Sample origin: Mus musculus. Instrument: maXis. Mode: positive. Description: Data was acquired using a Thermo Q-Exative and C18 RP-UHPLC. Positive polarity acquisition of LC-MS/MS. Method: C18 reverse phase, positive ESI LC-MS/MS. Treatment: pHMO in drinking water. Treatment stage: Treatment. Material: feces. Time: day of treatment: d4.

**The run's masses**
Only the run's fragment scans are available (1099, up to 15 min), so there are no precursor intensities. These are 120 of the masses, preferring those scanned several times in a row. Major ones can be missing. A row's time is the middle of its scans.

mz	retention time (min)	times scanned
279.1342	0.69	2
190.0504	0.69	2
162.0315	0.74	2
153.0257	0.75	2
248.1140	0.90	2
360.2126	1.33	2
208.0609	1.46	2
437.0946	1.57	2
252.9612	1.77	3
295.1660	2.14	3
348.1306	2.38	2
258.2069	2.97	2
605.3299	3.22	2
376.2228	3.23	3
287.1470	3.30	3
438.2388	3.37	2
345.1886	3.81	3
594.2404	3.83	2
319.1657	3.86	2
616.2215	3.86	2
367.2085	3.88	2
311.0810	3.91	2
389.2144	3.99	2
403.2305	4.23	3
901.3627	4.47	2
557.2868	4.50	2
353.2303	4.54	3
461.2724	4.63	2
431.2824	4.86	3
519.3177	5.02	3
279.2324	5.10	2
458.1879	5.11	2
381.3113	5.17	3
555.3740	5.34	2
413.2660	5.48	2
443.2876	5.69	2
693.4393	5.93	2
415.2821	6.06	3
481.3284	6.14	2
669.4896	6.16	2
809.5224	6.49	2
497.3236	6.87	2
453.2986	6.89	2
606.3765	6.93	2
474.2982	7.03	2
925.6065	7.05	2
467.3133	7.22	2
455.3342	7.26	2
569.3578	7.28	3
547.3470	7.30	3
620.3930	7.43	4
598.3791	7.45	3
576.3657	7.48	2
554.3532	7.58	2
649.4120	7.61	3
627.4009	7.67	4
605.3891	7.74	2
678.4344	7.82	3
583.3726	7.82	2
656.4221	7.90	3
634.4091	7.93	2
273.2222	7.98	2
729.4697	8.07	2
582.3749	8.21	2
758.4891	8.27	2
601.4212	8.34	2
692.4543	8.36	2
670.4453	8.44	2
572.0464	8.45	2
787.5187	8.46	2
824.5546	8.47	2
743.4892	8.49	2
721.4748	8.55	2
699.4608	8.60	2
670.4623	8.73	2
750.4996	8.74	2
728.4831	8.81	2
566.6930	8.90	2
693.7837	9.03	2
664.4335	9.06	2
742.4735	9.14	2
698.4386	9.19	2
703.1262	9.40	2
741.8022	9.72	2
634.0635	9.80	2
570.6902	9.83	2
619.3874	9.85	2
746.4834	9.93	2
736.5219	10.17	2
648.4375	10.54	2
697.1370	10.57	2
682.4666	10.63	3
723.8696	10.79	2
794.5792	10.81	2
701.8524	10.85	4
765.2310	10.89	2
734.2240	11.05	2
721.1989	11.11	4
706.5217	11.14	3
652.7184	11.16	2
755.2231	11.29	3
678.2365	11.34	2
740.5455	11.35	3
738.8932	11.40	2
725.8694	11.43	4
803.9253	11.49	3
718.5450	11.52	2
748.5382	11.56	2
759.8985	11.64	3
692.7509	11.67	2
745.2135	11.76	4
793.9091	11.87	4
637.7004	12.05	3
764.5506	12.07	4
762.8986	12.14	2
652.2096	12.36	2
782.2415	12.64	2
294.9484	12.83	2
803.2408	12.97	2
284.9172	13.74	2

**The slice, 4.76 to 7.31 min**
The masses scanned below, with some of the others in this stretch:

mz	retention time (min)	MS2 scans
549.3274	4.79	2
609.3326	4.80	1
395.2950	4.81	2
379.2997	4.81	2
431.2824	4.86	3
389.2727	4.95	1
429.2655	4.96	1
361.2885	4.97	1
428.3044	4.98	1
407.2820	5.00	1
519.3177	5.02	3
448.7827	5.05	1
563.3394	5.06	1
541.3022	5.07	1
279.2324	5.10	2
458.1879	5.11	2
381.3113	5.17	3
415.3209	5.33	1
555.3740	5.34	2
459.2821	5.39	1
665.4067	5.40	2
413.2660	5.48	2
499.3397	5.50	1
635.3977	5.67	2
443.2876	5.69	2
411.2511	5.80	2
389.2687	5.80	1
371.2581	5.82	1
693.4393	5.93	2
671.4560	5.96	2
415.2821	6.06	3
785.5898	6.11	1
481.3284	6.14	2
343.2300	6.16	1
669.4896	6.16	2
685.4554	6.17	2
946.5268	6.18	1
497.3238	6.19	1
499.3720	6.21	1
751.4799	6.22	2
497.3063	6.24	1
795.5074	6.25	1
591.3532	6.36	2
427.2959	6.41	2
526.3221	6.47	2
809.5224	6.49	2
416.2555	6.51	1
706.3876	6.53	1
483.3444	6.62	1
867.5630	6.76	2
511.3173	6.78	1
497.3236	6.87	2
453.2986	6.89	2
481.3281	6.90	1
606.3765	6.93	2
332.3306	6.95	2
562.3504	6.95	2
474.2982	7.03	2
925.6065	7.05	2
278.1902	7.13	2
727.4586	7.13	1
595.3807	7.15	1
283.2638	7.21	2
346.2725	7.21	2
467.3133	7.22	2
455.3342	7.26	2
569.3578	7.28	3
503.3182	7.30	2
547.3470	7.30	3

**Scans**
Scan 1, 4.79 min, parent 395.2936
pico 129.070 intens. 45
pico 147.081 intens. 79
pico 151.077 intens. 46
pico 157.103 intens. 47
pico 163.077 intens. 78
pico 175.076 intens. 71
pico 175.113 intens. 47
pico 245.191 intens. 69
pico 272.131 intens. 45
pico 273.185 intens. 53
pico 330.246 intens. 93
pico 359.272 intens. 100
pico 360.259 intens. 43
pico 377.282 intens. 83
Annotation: Mass differences fit H2O to 377.282, H2O + NH3 to 360.259, 2 H2O to 359.272. Fragments with one fitting formula: 129.070 C10H9+. No confident formula. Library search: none.

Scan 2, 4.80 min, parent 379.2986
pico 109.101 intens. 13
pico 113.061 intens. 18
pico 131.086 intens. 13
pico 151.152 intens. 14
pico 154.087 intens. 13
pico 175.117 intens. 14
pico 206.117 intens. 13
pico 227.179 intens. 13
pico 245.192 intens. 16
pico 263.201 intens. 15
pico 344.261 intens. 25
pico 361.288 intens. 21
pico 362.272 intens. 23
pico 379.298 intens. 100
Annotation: Best ion formula, uncertain: C22H39N2O3+. A better scan would help confirm this. Confidence 0.80.
Assigned peaks: 109.101: C8H13+; 113.061: C6H9O2+; 131.086: C10H11+; 154.087: C8H12NO2+; 206.117: C12H16NO2+ (loss of C10H23NO); 245.192: C17H25O+ (loss of C5H14N2O2); 263.201: C17H27O2+ (loss of C5H12N2O); 361.288: C22H37N2O2+ (loss of H2O); 379.298: precursor

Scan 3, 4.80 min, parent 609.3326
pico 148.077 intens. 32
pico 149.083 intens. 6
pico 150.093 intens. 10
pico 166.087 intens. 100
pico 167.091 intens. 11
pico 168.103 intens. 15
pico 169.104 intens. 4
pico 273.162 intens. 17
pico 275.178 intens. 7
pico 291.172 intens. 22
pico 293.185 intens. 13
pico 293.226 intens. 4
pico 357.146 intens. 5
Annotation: Ion C33H45N4O7+, likely [M+H]+ of C33H44N4O7; structure open. Confidence 0.85. Class: Tetrapyrroles and derivatives.
Possible structures for C33H44N4O7 [M+H]+ (probability): CCC1=C(C)C(Cc2[nH]c(Cc3[nH]c(CC4NC(=O)C(C)=C4CCO)c(C)c3CCC(=O)O)c(CCC(=O)O)c2C)NC1=O: 0.10; something else: 0.90
Assigned peaks: 150.093: C9H12NO+; 166.087: C9H12NO2+; 273.162: C21H21+; 293.185: C16H25N2O3+; 293.226: C22H29+

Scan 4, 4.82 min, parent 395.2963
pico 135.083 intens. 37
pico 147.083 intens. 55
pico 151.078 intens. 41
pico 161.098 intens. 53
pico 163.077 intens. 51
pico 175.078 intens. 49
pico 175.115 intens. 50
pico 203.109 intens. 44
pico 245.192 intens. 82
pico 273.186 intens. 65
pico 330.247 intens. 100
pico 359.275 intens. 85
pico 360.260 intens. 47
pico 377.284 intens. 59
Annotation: Mass differences fit H2O to 377.284, H2O + NH3 to 360.260, 2 H2O to 359.275. No confident formula. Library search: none.

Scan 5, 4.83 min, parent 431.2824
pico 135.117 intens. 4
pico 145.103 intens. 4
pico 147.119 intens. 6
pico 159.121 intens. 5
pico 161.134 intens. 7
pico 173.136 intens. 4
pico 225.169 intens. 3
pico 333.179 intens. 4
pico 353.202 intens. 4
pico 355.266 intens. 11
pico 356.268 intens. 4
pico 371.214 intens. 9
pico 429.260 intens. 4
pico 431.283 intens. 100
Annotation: Fragments with one fitting formula: 135.117 C10H15+. No confident formula. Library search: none.

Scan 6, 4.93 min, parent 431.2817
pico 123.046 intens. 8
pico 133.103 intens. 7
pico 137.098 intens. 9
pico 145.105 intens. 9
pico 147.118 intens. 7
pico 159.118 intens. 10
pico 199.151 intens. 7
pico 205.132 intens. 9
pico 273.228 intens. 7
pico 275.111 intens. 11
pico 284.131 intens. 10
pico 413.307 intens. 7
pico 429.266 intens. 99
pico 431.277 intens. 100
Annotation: No confident formula. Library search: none.

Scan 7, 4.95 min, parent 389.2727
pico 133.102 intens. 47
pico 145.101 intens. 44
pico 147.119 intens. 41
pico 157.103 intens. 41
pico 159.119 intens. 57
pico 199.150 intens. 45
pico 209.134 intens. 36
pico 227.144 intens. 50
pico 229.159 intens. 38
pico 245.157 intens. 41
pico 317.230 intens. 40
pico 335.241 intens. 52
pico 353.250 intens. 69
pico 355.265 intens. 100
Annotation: Mass differences fit 2 H2O to 353.250, 3 H2O to 335.241. Fragments with one fitting formula: 145.101 C11H13+, 133.102 C10H13+. No confident formula. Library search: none.

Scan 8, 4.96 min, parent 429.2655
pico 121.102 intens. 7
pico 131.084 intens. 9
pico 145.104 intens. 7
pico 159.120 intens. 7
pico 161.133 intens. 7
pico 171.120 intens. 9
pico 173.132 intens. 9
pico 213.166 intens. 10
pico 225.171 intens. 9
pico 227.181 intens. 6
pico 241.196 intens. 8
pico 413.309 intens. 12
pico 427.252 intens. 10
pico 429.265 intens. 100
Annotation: Best ion formula, uncertain: C26H37O5+. A better scan would help confirm this.

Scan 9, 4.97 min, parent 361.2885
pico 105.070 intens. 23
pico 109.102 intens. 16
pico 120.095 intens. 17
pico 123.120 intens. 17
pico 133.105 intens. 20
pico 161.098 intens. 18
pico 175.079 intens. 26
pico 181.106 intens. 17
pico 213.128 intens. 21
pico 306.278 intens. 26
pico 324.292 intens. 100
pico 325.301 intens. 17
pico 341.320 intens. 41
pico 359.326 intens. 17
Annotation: Fragments with one fitting formula: 109.102 C8H13+, 105.070 C8H9+. No confident formula. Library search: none.

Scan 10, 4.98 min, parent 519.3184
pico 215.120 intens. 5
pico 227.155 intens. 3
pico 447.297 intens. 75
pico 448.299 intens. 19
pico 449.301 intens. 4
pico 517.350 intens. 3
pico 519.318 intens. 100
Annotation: Ion C24H48NaO10+, likely [M+Na]+ of C24H48O10; structure open. Confidence 0.81. Class: Carboxylic acids and derivatives.
Possible structures for C24H48O10 [M+Na]+ (probability): CC(O)COC(C)COC(C)COC(C)COC(C)COC(C)COC(C)COCCC(=O)O: 0.22; CC(O)COC(C)COC(C)COC(C)COC(C)COC(C)COC(C)COC(C)C(=O)O (in silico): 0.04; CCCCCCCOCCOCCOCCOCCOCCOCCOCCOCCC(=O)O: 0.03; CC(CO)OCC(C)OCC(C)OCC(C)OCC(C)OCC(C)OCC(C)OCCC(=O)O (in silico): 0.03; something else: 0.68
Assigned peaks: 447.297: C23H43O8+; 519.318: precursor

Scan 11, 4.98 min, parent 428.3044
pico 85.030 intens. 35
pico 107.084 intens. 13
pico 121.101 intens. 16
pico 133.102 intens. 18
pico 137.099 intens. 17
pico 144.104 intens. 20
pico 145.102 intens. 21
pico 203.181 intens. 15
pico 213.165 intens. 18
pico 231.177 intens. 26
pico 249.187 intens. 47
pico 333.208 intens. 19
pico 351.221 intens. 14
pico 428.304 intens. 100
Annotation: Tentatively the lipid CAR 16:2;O2 (C23H41NO6, [M+H]+). Confidence 0.53.
Assigned peaks: 85.030: C4H5O2+; 107.084: C8H11+; 121.101: C9H13+; 133.102: C10H13+; 145.102: C11H13+; 203.181: C15H23+; 213.165: C16H21+; 249.187: C16H25O2+ (loss of C7H17NO4); 333.208: C20H29O4+; 428.304: precursor

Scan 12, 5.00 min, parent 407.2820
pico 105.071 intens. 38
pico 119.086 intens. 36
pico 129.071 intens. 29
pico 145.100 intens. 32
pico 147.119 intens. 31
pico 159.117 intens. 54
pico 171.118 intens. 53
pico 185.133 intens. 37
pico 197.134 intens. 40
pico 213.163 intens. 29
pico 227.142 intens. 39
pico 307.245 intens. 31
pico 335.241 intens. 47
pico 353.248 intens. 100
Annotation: Best ion formula, uncertain: C24H39O5+.

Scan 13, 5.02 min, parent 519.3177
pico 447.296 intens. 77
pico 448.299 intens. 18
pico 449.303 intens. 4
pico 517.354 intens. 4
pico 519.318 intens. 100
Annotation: Ion C24H48NaO10+, likely [M+Na]+ of C24H48O10; structure open. Confidence 0.85. Class: Carboxylic acids and derivatives.
Possible structures for C24H48O10 [M+Na]+ (probability): CC(O)COC(C)COC(C)COC(C)COC(C)COC(C)COC(C)COCCC(=O)O: 0.22; CC(O)COC(C)COC(C)COC(C)COC(C)COC(C)COC(C)COC(C)C(=O)O (in silico): 0.04; CCCCCCCOCCOCCOCCOCCOCCOCCOCCOCCC(=O)O: 0.03; CC(CO)OCC(C)OCC(C)OCC(C)OCC(C)OCC(C)OCC(C)OCCC(=O)O (in silico): 0.03; something else: 0.68

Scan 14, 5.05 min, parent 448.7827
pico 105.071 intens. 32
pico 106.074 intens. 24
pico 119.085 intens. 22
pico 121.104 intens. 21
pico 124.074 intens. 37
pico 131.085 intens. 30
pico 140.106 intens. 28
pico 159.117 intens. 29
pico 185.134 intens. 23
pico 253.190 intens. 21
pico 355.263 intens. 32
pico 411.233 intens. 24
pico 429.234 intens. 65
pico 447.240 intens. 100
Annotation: Fragments with one fitting formula: 159.117 C12H15+, 105.071 C8H9+. No confident formula. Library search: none.

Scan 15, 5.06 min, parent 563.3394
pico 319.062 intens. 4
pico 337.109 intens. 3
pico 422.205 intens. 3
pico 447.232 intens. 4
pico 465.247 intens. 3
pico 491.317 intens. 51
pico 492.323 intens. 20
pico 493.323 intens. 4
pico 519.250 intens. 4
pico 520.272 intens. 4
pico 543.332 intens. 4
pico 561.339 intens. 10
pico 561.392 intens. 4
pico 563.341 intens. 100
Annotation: Best ion formula, uncertain: C27H48N4NaO7+. A better scan would help confirm this. Confidence 0.77.
Assigned peaks: 337.109: C12H18N4NaO6+; 447.232: C23H36NaO7+ (loss of C4H12N4); 491.317: C24H44N4NaO5+ (loss of C3H4O2); 563.341: precursor

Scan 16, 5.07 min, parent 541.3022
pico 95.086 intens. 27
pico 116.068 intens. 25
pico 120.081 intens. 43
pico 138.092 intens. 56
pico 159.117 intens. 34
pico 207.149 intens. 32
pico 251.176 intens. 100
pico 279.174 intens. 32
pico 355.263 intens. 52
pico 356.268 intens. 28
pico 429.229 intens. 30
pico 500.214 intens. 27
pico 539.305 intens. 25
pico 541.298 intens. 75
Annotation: Appears at about the same time as scan 10, and the two masses fit one molecule, C24H48O10, as [M+Na]+ there and [M+2Na-H]+ here. Going by this scan only: Best ion formula, uncertain: C29H41N4O6+. A better scan would help confirm this. Confidence 0.73.
Assigned peaks: 95.086: C7H11+; 120.081: C8H10N+; 138.092: C8H12NO+; 159.117: C12H15+; 207.149: C12H19N2O+; 251.176: C14H23N2O2+; 279.174: C20H23O+; 355.263: C24H35O2+ (loss of C5H6N4O4); 356.268: C22H34N3O+ (loss of C7H7NO5); 541.298: precursor

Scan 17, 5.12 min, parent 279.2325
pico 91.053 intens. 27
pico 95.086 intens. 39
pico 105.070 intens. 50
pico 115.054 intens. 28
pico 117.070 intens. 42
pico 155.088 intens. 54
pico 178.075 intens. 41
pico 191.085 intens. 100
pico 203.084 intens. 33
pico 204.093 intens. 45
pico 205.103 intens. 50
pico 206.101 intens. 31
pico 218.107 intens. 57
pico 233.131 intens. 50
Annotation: Best ion formula, uncertain: C18H31O2+. Much of the strong signal is not assigned to this ion.

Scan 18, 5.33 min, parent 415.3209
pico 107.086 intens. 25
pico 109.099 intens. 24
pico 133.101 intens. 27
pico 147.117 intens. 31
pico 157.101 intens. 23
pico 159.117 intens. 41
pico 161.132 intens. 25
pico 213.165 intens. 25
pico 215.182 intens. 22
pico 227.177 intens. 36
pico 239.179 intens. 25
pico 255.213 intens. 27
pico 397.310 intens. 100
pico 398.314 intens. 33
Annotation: [M+H-2H2O]+ of C27H46O5; probably trihydroxycholestanoic acid, CC(CCCC(C)C1CCC2C3C(O)CC4CC(O)CCC4(C)C3CC(O)C12C)C(=O)O or a near isomer. Confidence 0.80. Class: Steroids and steroid derivatives.
Possible structures for C27H46O5 [M+H-2H2O]+ (probability): trihydroxycholestanoic acid, CC(CCCC(C)C1CCC2C3C(O)CC4CC(O)CCC4(C)C3CC(O)C12C)C(=O)O: 0.20; CC(CCCC(C)C1CC(O)C2C3C(O)CC4CC(O)CCC4(C)C3CCC12C)C(=O)O: 0.06; CCC1C(O)C2C(CC(O)C3(C)C(C(C)CC(C)C(=O)O)CCC23)C2(C)CCC(O)CC12: 0.04; something else: 0.70
Assigned peaks: 107.086: C8H11+; 133.101: C10H13+; 147.117: C11H15+; 157.101: C12H13+; 159.117: C12H15+; 161.132: C12H17+; 213.165: C16H21+; 239.179: C18H23+ (loss of C9H20O3); 397.310: C27H41O2+ (loss of H2O)

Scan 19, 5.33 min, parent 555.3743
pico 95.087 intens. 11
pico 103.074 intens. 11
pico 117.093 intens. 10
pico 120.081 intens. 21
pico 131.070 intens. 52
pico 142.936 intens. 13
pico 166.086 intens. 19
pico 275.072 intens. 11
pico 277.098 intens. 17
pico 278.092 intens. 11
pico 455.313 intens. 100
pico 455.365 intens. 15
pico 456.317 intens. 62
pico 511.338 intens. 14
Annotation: Best ion formula, uncertain: C40H47N2+. Another ion of the same compound would help confirm this. Much of the strong signal is not assigned to this ion.

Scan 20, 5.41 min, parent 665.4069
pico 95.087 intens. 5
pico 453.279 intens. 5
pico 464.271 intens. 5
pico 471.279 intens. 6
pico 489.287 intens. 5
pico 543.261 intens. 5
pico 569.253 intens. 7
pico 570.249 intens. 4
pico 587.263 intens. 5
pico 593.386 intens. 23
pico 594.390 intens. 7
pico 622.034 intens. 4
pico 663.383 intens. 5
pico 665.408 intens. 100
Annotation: Fragments with one fitting formula: 95.087 C7H11+. No confident formula. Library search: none.

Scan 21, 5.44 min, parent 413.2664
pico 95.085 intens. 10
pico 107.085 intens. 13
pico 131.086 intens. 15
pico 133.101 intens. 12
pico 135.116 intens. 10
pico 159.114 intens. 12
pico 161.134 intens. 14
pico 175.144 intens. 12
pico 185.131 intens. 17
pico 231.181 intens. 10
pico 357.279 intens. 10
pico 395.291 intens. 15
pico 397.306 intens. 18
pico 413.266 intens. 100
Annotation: The ion is C24H38NaO4+. A better scan would help confirm this.

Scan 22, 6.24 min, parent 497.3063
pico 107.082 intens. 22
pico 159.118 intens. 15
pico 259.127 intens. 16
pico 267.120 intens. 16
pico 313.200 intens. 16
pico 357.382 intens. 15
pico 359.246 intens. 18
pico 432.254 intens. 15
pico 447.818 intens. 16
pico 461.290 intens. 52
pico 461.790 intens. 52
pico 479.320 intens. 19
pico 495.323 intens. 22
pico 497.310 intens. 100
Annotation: No confident formula. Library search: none.

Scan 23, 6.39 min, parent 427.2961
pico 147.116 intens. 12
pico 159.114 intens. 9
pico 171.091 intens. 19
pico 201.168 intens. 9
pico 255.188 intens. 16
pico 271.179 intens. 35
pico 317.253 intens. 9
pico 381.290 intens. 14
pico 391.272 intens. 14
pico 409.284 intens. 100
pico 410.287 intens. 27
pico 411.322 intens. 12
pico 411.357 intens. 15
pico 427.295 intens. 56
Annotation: Best ion formula, uncertain: C26H39N2O3+. Confidence 0.80.
Assigned peaks: 147.116: C11H15+; 171.091: C11H11N2+; 271.179: C17H23N2O+ (loss of C9H16O2); 381.290: C25H37N2O+ (loss of CH2O2); 391.272: C26H35N2O+ (loss of 2 H2O); 409.284: C26H37N2O2+ (loss of H2O); 427.295: precursor

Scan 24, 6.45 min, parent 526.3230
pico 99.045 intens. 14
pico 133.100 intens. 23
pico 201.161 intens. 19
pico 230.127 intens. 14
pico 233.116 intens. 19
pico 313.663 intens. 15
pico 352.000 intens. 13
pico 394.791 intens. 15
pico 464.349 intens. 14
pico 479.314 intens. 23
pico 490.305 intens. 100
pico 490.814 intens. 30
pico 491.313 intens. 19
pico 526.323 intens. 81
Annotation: Mass differences fit 2 H2O to 490.305. Fragments with one fitting formula: 99.045 C5H7O2+. No confident formula. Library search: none.

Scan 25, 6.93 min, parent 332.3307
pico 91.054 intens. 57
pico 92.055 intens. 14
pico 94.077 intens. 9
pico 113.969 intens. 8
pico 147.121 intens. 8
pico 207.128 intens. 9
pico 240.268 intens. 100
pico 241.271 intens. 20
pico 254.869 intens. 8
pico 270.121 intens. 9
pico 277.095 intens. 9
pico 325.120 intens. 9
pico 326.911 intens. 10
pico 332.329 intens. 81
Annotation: Tentatively Benzyl-dimethyl-tetradecylammonium, CCCCCCCCCCCCCC[N+](C)(C)Cc1ccccc1 or a related isomer (C23H42N, [M]+). Confidence 0.56. Class: Benzene and substituted derivatives.
Assigned peaks: 91.054: C7H7+; 240.268: C16H34N+ (loss of C7H8); 332.329: precursor

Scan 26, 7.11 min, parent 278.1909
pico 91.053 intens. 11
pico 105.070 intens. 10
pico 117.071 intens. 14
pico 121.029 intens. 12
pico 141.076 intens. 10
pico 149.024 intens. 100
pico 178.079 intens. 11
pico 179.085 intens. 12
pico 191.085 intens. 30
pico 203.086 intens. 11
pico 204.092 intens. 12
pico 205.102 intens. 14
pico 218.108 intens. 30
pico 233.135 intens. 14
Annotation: The ion is C20H24N+. Confidence 1.00. Class: Dibenzocycloheptenes.
Assigned peaks: 91.053: C7H7+ (loss of C13H17N); 105.070: C8H9+ (loss of C12H15N); 117.071: C9H9+ (loss of C11H15N); 179.085: C14H11+ (loss of C6H13N); 191.085: C15H11+ (loss of C5H13N); 205.102: C16H13+ (loss of C4H11N)

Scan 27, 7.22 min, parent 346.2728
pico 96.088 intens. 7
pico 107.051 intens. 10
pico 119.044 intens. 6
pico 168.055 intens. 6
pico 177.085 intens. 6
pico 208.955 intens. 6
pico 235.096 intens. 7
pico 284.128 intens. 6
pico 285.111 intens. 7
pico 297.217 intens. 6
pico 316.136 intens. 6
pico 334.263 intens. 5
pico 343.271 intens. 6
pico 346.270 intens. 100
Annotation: Best ion formula, uncertain: C20H37NNaO2+. A better scan would help confirm this.

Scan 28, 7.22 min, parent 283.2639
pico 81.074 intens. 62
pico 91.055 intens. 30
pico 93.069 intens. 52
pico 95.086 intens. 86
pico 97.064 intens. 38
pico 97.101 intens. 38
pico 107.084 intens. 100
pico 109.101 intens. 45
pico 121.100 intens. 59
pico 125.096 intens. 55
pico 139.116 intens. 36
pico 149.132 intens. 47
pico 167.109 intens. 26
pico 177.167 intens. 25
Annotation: Ion C18H35O2+, likely [M+H]+ of C18H34O2; structure open.

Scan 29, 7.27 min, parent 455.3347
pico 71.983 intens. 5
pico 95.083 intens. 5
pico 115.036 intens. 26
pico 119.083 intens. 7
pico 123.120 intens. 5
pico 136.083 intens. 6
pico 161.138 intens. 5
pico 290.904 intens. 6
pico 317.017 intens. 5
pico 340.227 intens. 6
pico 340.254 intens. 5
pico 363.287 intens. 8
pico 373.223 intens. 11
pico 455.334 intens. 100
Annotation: Fragments with one fitting formula: 161.138 C6H17N4O+. No confident formula. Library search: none.

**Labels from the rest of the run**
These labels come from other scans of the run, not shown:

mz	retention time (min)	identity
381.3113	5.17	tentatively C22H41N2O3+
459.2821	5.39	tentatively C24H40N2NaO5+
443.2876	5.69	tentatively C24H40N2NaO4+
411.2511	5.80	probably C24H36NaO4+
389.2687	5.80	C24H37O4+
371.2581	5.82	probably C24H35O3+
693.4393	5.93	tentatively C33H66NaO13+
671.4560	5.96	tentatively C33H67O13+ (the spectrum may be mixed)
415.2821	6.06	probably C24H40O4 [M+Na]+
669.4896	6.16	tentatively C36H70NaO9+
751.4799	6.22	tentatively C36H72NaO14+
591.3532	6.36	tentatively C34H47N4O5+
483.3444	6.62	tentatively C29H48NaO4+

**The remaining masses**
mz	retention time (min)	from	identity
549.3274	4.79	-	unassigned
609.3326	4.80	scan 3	probably C33H44N4O7 [M+H]+
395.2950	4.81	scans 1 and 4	unassigned
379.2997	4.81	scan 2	tentatively C22H39N2O3+
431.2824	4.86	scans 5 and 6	unassigned
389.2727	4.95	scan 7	unassigned
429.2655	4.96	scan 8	tentatively C26H37O5+
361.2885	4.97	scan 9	unassigned
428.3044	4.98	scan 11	tentatively CAR 16:2;O2, C23H41NO6 [M+H]+
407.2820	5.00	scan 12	tentatively C24H39O5+
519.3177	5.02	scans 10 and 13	probably C24H48O10 [M+Na]+
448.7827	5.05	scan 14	unassigned
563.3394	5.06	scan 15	tentatively C27H48N4NaO7+
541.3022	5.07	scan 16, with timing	tentatively C29H41N4O6+, though it may just be [M+2Na-H]+ of the molecule that gives 519.3177 (C24H48O10)
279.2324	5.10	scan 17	tentatively C18H31O2+ (the spectrum may be mixed)
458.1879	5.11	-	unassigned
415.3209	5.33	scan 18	likely trihydroxycholestanoic acid or an isomer, C27H46O5 [M+H-2H2O]+
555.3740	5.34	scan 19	tentatively C40H47N2+ (the spectrum may be mixed)
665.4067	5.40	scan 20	unassigned
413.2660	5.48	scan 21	probably C24H38NaO4+
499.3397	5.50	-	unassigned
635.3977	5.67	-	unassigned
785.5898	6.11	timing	probably [2M+H]+ of the molecule that gives 415.2821 (C24H40O4)
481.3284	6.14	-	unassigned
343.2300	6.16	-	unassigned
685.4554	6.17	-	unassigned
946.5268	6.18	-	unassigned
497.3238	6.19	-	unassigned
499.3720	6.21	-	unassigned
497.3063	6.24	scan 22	unassigned
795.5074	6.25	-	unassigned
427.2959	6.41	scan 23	tentatively C26H39N2O3+
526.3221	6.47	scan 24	unassigned
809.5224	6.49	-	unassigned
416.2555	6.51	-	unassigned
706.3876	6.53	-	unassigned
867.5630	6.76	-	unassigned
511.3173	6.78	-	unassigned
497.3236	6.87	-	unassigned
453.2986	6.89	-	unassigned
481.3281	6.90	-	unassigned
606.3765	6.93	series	probably a PEG-type polymer or detergent, in a series with steps of C2H4O
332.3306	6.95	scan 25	tentatively Benzyl-dimethyl-tetradecylammonium or an isomer, C23H42N [M]+, usually a lab contaminant
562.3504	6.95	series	probably a PEG-type polymer or detergent, in a series with steps of C2H4O
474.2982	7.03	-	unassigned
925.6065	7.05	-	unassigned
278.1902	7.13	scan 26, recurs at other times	C20H24N+ (perhaps background, or a peak's tail)
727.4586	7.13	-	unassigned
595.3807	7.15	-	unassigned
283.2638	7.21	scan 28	probably C18H34O2 [M+H]+
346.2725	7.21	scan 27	tentatively C20H37NNaO2+
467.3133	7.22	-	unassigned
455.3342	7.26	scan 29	unassigned
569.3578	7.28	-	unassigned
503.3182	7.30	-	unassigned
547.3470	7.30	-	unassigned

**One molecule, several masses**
- At 6.06 min, 2 masses probably come from one molecule, C24H40O4: 415.2821 [M+Na]+ and 785.5898 [2M+H]+.